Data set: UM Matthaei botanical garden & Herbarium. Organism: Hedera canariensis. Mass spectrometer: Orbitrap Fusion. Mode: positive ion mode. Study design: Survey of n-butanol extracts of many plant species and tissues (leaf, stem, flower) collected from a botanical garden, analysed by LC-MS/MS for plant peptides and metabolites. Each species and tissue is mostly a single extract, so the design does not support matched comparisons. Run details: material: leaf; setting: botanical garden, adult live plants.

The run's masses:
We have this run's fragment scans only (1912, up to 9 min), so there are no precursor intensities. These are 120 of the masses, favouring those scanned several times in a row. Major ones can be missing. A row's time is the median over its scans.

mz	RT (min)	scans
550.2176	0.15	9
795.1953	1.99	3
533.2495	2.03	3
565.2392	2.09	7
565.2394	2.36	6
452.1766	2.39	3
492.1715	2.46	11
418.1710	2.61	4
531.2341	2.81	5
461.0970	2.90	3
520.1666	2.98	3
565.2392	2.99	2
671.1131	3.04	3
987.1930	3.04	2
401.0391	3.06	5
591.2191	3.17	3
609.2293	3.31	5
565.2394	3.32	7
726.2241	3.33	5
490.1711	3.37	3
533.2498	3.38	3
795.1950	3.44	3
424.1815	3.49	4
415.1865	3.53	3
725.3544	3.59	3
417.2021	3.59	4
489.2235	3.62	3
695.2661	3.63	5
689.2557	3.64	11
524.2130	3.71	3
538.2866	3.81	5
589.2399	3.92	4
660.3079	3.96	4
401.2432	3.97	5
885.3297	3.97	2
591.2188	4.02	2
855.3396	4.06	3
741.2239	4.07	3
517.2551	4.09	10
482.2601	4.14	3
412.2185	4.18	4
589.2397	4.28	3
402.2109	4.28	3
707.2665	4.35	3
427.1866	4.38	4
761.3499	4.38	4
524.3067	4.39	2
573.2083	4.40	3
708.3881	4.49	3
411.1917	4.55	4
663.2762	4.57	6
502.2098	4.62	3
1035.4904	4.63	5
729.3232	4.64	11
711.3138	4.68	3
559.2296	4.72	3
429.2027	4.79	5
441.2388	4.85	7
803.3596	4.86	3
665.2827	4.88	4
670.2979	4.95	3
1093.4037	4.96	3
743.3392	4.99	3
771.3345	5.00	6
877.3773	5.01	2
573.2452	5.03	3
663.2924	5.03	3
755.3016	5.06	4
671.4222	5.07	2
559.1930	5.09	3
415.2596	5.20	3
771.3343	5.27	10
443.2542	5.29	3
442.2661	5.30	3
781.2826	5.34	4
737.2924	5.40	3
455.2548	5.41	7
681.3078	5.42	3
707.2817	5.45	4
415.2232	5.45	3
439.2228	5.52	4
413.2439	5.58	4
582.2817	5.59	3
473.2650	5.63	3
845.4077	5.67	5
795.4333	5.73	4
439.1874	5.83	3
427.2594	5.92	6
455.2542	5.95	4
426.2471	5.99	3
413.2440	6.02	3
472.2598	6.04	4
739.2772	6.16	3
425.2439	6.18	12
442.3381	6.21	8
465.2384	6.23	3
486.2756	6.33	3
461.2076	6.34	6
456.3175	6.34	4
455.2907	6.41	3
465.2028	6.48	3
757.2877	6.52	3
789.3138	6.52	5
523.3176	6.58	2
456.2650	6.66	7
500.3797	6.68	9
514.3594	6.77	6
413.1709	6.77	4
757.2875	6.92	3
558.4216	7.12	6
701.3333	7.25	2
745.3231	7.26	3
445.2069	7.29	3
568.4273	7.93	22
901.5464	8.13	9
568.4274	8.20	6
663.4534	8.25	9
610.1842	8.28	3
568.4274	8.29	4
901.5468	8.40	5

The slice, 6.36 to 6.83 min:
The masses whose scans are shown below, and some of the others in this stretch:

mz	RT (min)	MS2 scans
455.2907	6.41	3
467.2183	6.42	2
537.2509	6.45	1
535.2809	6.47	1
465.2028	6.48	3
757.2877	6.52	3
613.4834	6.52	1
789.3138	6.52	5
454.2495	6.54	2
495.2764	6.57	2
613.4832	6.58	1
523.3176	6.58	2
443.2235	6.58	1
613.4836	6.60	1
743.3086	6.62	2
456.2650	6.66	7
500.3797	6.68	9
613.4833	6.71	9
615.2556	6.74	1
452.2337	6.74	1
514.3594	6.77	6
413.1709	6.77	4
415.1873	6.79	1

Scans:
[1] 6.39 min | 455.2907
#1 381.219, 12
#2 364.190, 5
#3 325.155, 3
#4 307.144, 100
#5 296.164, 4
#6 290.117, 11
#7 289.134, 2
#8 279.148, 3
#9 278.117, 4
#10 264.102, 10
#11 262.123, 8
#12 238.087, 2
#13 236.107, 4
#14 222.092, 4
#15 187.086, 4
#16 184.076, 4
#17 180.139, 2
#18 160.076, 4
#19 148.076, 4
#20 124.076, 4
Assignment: Tentative composition C27H39N2O4+. Much of the strong signal is not assigned to this ion.

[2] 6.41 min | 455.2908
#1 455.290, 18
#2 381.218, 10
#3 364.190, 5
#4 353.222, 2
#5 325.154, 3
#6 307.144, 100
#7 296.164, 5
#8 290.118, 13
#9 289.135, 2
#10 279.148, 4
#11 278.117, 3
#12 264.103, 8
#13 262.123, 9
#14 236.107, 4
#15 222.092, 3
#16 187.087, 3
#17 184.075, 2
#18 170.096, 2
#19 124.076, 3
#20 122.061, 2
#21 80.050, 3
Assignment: Tentative composition C27H39N2O4+. Much of the strong signal is not assigned to this ion.

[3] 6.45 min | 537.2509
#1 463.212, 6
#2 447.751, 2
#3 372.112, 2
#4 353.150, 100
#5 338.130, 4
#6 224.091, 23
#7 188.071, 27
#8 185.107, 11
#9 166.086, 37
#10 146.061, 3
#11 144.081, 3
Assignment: Tentative formulas, best first: C30H38N2O5P+, score 0.11.

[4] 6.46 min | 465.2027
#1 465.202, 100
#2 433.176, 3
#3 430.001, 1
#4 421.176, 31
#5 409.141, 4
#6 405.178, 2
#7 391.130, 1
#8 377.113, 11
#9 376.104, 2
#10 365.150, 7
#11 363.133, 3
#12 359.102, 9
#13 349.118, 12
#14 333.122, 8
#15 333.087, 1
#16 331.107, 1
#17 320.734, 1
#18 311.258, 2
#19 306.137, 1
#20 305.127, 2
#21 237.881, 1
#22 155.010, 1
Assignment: Ion C26H29N2O6+, likely [M+H]+ of C26H28N2O6; structure open. A better scan would help confirm this.
Assigned peaks: 465.202: C26H29N2O6+ (precursor); 433.176: C25H25N2O5+; 421.176: C24H25N2O5+; 391.130: C22H19N2O5+; 377.113: C21H17N2O5+; 365.150: C21H21N2O4+; 349.118: C20H17N2O4+; 333.087: C19H13N2O4+

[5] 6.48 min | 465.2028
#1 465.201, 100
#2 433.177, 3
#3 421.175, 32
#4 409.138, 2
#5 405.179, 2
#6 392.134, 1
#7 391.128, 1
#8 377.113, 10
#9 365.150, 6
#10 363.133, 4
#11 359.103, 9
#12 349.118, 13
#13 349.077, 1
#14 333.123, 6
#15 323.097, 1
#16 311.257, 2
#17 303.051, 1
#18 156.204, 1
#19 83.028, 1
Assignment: Ion C26H29N2O6+, likely [M+H]+ of C26H28N2O6; structure open. A better scan would help confirm this.
Assigned peaks: 465.201: C26H29N2O6+ (precursor); 433.177: C25H25N2O5+; 421.175: C24H25N2O5+; 377.113: C21H17N2O5+; 365.150: C21H21N2O4+; 349.118: C20H17N2O4+; 333.123: C20H17N2O3+

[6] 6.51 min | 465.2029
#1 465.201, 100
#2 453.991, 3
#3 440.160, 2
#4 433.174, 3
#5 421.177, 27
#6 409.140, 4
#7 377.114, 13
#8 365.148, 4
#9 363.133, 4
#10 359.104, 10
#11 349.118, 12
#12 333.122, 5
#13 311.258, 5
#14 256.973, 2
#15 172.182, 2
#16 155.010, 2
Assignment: Ion C26H29N2O6+, likely [M+H]+ of C26H28N2O6; structure open. A better scan would help confirm this.
Assigned peaks: 465.201: C26H29N2O6+ (precursor); 421.177: C24H25N2O5+; 409.140: C22H21N2O6+; 377.114: C21H17N2O5+; 363.133: C21H19N2O4+; 349.118: C20H17N2O4+

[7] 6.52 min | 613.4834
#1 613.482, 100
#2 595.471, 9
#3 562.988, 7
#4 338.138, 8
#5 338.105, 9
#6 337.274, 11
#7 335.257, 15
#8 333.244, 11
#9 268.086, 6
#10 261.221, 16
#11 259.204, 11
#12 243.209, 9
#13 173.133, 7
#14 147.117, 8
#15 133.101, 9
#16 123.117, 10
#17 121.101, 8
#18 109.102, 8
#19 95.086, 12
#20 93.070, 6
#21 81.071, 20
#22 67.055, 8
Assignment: Ion C39H65O5+, likely [M+H]+ of C39H64O5; structure open. Likely class: Glycerolipids.
Assigned peaks: 613.482: C39H65O5+ (precursor); 337.274: C21H37O3+; 333.244: C21H33O3+; 261.221: C18H29O+; 173.133: C13H17+; 147.117: C11H15+; 133.101: C10H13+; 123.117: C9H15+; 121.101: C9H13+; 109.102: C8H13+; 95.086: C7H11+; 93.070: C7H9+; 81.071: C6H9+; 67.055: C5H7+

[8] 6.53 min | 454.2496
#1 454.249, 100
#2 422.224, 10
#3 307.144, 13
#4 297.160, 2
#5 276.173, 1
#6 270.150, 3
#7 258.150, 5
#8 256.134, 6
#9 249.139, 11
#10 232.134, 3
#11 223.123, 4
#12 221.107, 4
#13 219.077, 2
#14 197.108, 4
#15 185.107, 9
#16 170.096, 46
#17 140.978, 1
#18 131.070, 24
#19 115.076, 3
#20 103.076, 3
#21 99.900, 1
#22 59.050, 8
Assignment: Mass differences fit CH4O to 422.224. Small ions: 170.096 C12H12N+, 131.070 C6H11O3+, 115.076 C6H11O2+, 103.076 C5H11O2+.

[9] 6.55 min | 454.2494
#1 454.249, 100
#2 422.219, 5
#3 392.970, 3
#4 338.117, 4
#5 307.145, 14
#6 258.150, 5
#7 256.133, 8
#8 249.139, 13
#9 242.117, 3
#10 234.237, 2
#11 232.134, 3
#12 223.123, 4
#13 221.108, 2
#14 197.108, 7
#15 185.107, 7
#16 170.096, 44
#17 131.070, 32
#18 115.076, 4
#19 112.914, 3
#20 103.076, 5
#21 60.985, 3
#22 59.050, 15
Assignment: Small ions: 170.096 C12H12N+, 131.070 C6H11O3+, 115.076 C6H11O2+, 103.076 C5H11O2+.

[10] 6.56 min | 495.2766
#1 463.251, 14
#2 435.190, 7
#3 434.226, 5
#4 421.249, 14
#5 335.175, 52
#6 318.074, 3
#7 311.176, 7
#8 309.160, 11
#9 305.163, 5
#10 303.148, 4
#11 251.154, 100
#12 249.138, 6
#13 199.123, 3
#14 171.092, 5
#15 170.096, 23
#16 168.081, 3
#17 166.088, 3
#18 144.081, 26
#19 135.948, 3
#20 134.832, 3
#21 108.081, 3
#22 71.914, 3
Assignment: Ion C31H35N4O2+, likely [M+H]+ of C31H34N4O2; structure open.
Assigned peaks: 335.175: C21H23N2O2+; 311.176: C19H23N2O2+; 309.160: C19H21N2O2+; 251.154: C17H19N2+; 249.138: C17H17N2+; 171.092: C11H11N2+; 170.096: C12H12N+; 144.081: C10H10N+
Structure candidates for C31H34N4O2 [M+H]+, most likely first: 0.34 C=CC1CN2CCc3c([nH]c4ccccc34)C2CC1C(C(=O)OC)C1NCCc2c1[nH]c1ccccc21; 0.66 something else

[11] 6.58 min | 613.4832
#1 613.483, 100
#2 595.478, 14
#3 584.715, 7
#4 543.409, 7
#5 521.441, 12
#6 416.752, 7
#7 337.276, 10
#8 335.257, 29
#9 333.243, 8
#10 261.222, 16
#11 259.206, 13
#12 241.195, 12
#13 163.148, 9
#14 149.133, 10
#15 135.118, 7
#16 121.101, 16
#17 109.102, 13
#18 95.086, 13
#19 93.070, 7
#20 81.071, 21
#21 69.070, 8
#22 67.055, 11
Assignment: Ion C39H65O5+, likely [M+H]+ of C39H64O5; structure open. Likely class: Glycerolipids.
Assigned peaks: 613.483: C39H65O5+ (precursor); 335.257: C21H35O3+; 333.243: C21H33O3+; 261.222: C18H29O+; 259.206: C18H27O+; 241.195: C18H25+; 163.148: C12H19+; 149.133: C11H17+; 135.118: C10H15+; 121.101: C9H13+; 109.102: C8H13+; 95.086: C7H11+; 93.070: C7H9+; 81.071: C6H9+; 69.070: C5H9+; 67.055: C5H7+

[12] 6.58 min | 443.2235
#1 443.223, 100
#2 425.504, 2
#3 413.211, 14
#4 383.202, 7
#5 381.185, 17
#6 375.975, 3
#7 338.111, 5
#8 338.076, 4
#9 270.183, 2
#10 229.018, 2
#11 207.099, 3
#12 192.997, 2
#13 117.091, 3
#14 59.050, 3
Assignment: Tentative composition C16H32N6NaO7+.
Assigned peaks: 443.223: C16H32N6NaO7+ (precursor); 413.211: C15H30N6NaO6+; 383.202: C14H28N6NaO5+; 381.185: C14H26N6NaO5+; 229.018: C4H6N4NaO6+; 117.091: C6H13O2+; 59.050: C3H7O+

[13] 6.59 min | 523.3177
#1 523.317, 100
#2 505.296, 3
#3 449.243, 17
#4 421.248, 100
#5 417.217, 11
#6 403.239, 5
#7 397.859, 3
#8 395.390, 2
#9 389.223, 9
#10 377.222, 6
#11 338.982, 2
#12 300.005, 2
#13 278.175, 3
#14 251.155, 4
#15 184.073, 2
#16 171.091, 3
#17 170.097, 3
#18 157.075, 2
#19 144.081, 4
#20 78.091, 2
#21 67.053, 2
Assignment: Tentative formulas, best first: C31H43N2O5+, score 0.09.

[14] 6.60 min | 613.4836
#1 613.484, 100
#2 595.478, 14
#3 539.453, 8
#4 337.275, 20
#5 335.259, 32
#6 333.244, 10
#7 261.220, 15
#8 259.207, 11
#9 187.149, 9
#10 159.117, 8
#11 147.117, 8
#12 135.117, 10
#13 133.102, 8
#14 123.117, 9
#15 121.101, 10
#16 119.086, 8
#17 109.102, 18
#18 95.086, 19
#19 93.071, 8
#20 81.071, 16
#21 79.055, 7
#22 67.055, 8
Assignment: Ion C39H65O5+, likely [M+H]+ of C39H64O5; structure open. Likely class: Glycerolipids.
Assigned peaks: 613.484: C39H65O5+ (precursor); 337.275: C21H37O3+; 335.259: C21H35O3+; 333.244: C21H33O3+; 259.207: C18H27O+; 187.149: C14H19+; 159.117: C12H15+; 147.117: C11H15+; 135.117: C10H15+; 133.102: C10H13+; 123.117: C9H15+; 121.101: C9H13+; 119.086: C9H11+; 109.102: C8H13+; 95.086: C7H11+; 93.071: C7H9+; 81.071: C6H9+; 79.055: C6H7+; 67.055: C5H7+

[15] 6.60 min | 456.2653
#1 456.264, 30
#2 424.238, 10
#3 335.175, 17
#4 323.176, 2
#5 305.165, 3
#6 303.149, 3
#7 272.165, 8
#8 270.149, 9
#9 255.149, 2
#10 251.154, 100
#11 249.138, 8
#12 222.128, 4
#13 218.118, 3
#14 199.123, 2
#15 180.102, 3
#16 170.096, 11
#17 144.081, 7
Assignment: Ion formula C29H34N3O2+; adduct and structure open.
Assigned peaks: 456.264: C29H34N3O2+ (precursor); 424.238: C28H30N3O+; 335.175: C21H23N2O2+; 272.165: C17H22NO2+; 270.149: C17H20NO2+; 251.154: C17H19N2+; 249.138: C17H17N2+; 222.128: C16H16N+; 170.096: C12H12N+; 144.081: C10H10N+

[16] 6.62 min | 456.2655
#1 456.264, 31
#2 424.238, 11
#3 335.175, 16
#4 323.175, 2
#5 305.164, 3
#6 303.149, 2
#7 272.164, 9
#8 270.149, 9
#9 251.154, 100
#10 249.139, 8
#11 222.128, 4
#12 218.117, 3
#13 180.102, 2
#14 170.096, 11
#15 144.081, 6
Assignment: Ion formula C29H34N3O2+; adduct and structure open.
Assigned peaks: 456.264: C29H34N3O2+ (precursor); 424.238: C28H30N3O+; 335.175: C21H23N2O2+; 272.164: C17H22NO2+; 270.149: C17H20NO2+; 251.154: C17H19N2+; 249.139: C17H17N2+; 222.128: C16H16N+; 170.096: C12H12N+; 144.081: C10H10N+

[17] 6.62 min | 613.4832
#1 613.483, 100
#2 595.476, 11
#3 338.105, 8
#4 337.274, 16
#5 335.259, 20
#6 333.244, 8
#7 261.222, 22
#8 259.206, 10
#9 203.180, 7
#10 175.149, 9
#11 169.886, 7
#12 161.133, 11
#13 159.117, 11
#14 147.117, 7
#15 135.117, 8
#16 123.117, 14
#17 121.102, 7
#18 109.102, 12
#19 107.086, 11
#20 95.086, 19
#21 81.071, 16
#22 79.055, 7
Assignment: Ion C39H65O5+, likely [M+H]+ of C39H64O5; structure open. Likely class: Glycerolipids.
Assigned peaks: 613.483: C39H65O5+ (precursor); 337.274: C21H37O3+; 335.259: C21H35O3+; 261.222: C18H29O+; 259.206: C18H27O+; 203.180: C15H23+; 175.149: C13H19+; 161.133: C12H17+; 159.117: C12H15+; 147.117: C11H15+; 135.117: C10H15+; 123.117: C9H15+; 121.102: C9H13+; 109.102: C8H13+; 107.086: C8H11+; 95.086: C7H11+; 81.071: C6H9+; 79.055: C6H7+

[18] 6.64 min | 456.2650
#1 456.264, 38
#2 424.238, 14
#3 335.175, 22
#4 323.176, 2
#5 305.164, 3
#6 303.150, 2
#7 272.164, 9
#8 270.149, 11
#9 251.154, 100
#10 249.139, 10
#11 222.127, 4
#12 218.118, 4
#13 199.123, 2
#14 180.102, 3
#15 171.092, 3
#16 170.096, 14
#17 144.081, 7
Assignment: Ion formula C29H34N3O2+; adduct and structure open.
Assigned peaks: 456.264: C29H34N3O2+ (precursor); 424.238: C28H30N3O+; 335.175: C21H23N2O2+; 272.164: C17H22NO2+; 270.149: C17H20NO2+; 251.154: C17H19N2+; 249.139: C17H17N2+; 222.127: C16H16N+; 170.096: C12H12N+; 144.081: C10H10N+

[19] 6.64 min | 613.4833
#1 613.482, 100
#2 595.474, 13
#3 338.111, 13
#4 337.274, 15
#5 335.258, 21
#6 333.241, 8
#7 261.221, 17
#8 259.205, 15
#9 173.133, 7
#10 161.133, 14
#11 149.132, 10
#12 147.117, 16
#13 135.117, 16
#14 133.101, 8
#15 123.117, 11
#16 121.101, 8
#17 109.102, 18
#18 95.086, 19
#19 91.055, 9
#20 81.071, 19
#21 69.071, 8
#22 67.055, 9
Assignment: Ion C39H65O5+, likely [M+H]+ of C39H64O5; structure open. Likely class: Glycerolipids.
Assigned peaks: 613.482: C39H65O5+ (precursor); 595.474: C39H63O4+; 337.274: C21H37O3+; 335.258: C21H35O3+; 261.221: C18H29O+; 259.205: C18H27O+; 173.133: C13H17+; 161.133: C12H17+; 149.132: C11H17+; 147.117: C11H15+; 135.117: C10H15+; 133.101: C10H13+; 123.117: C9H15+; 121.101: C9H13+; 109.102: C8H13+; 95.086: C7H11+; 91.055: C7H7+; 81.071: C6H9+; 69.071: C5H9+; 67.055: C5H7+

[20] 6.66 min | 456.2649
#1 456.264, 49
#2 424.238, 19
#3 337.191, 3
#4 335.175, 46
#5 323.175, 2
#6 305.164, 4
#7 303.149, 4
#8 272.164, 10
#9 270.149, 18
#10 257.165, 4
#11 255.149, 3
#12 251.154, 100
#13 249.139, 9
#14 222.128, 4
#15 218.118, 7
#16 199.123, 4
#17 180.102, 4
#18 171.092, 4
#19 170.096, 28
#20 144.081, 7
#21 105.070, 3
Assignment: Ion formula C29H34N3O2+; adduct and structure open.
Assigned peaks: 456.264: C29H34N3O2+ (precursor); 424.238: C28H30N3O+; 335.175: C21H23N2O2+; 272.164: C17H22NO2+; 270.149: C17H20NO2+; 251.154: C17H19N2+; 249.139: C17H17N2+; 222.128: C16H16N+; 218.118: C13H16NO2+; 171.092: C11H11N2+; 170.096: C12H12N+; 144.081: C10H10N+

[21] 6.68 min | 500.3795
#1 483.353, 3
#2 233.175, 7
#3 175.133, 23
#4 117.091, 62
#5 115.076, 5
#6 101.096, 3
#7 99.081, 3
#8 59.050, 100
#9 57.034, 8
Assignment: [M+NH4]+ of C24H50O9, probably PPG (8), CC(O)COC(C)COC(C)COC(C)COC(C)COC(C)COC(C)COC(C)CO. Likely class: Organooxygen compounds.
Assigned peaks: 233.175: C12H25O4+; 175.133: C9H19O3+; 117.091: C6H13O2+; 115.076: C6H11O2+; 59.050: C3H7O+; 57.034: C3H5O+
Structure candidates for C24H50O9 [M+NH4]+, most likely first: 0.72 PPG (8), CC(O)COC(C)COC(C)COC(C)COC(C)COC(C)COC(C)COC(C)CO; 0.06 CC(O)COC(C)COC(C)COC(C)COCC(C)OCC(C)OCC(C)OCC(C)O; 0.22 something else

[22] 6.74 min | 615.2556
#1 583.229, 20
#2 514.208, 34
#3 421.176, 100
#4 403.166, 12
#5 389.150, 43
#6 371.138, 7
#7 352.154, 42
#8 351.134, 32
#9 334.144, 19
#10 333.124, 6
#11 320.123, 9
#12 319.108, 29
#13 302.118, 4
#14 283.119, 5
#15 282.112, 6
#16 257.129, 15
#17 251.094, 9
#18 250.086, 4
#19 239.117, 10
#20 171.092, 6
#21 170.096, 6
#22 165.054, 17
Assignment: Mass differences fit CH4O to 583.229. Small ions: 171.092 C11H11N2+, 170.096 C12H12N+.

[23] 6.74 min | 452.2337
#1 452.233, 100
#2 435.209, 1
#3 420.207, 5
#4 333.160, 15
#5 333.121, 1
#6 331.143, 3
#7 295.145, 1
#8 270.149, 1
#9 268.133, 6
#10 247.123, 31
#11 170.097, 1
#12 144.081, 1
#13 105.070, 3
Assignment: Mass differences fit CH4O to 420.207. Tentative formulas, best first: C29H30N3O2+, score 0.90. The first would be C29H29N3O2 as [M+H]+. Assuming C29H30N3O2+: assigned product ions: 420.207 C28H26N3O+, 333.160 C21H21N2O2+, 270.149 C17H20NO2+, 268.133 C17H18NO2+, 247.123 C17H15N2+, 105.070 C8H9+.

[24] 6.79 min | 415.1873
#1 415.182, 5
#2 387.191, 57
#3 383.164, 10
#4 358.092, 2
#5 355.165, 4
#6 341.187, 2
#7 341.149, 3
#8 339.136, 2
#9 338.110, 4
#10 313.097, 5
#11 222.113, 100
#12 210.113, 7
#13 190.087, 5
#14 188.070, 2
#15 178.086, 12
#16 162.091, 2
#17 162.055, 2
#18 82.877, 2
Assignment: Ion C22H27N2O6+, likely [M+H]+ of C22H26N2O6; structure open.
Assigned peaks: 415.182: C22H27N2O6+ (precursor); 387.191: C21H27N2O5+; 313.097: C20H13N2O2+; 222.113: C12H16NO3+; 210.113: C11H16NO3+; 190.087: C11H12NO2+; 178.086: C10H12NO2+

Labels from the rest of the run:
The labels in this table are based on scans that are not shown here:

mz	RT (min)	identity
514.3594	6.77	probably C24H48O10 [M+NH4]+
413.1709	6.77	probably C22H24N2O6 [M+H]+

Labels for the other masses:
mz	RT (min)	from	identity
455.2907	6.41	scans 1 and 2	tentatively C27H39N2O4+ (the spectrum may be mixed)
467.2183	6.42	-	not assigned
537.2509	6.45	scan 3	not assigned
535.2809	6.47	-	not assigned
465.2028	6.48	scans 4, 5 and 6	probably C26H28N2O6 [M+H]+
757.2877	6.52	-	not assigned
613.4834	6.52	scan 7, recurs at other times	probably C39H64O5 [M+H]+ (perhaps background, or a peak's tail)
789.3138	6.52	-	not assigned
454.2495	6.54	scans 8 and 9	not assigned
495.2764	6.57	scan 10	probably C31H34N4O2 [M+H]+
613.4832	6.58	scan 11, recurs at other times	probably C39H64O5 [M+H]+ (perhaps background, or a peak's tail)
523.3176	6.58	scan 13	not assigned
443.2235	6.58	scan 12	tentatively C16H32N6NaO7+
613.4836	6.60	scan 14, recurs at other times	probably C39H64O5 [M+H]+ (perhaps background, or a peak's tail)
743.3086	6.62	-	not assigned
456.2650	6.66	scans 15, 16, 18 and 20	C29H34N3O2+
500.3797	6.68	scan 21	likely PPG (8), C24H50O9 [M+NH4]+, usually a lab contaminant
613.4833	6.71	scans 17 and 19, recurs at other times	probably C39H64O5 [M+H]+ (perhaps background, or a peak's tail)
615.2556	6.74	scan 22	not assigned
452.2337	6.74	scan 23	not assigned
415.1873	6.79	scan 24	probably C22H26N2O6 [M+H]+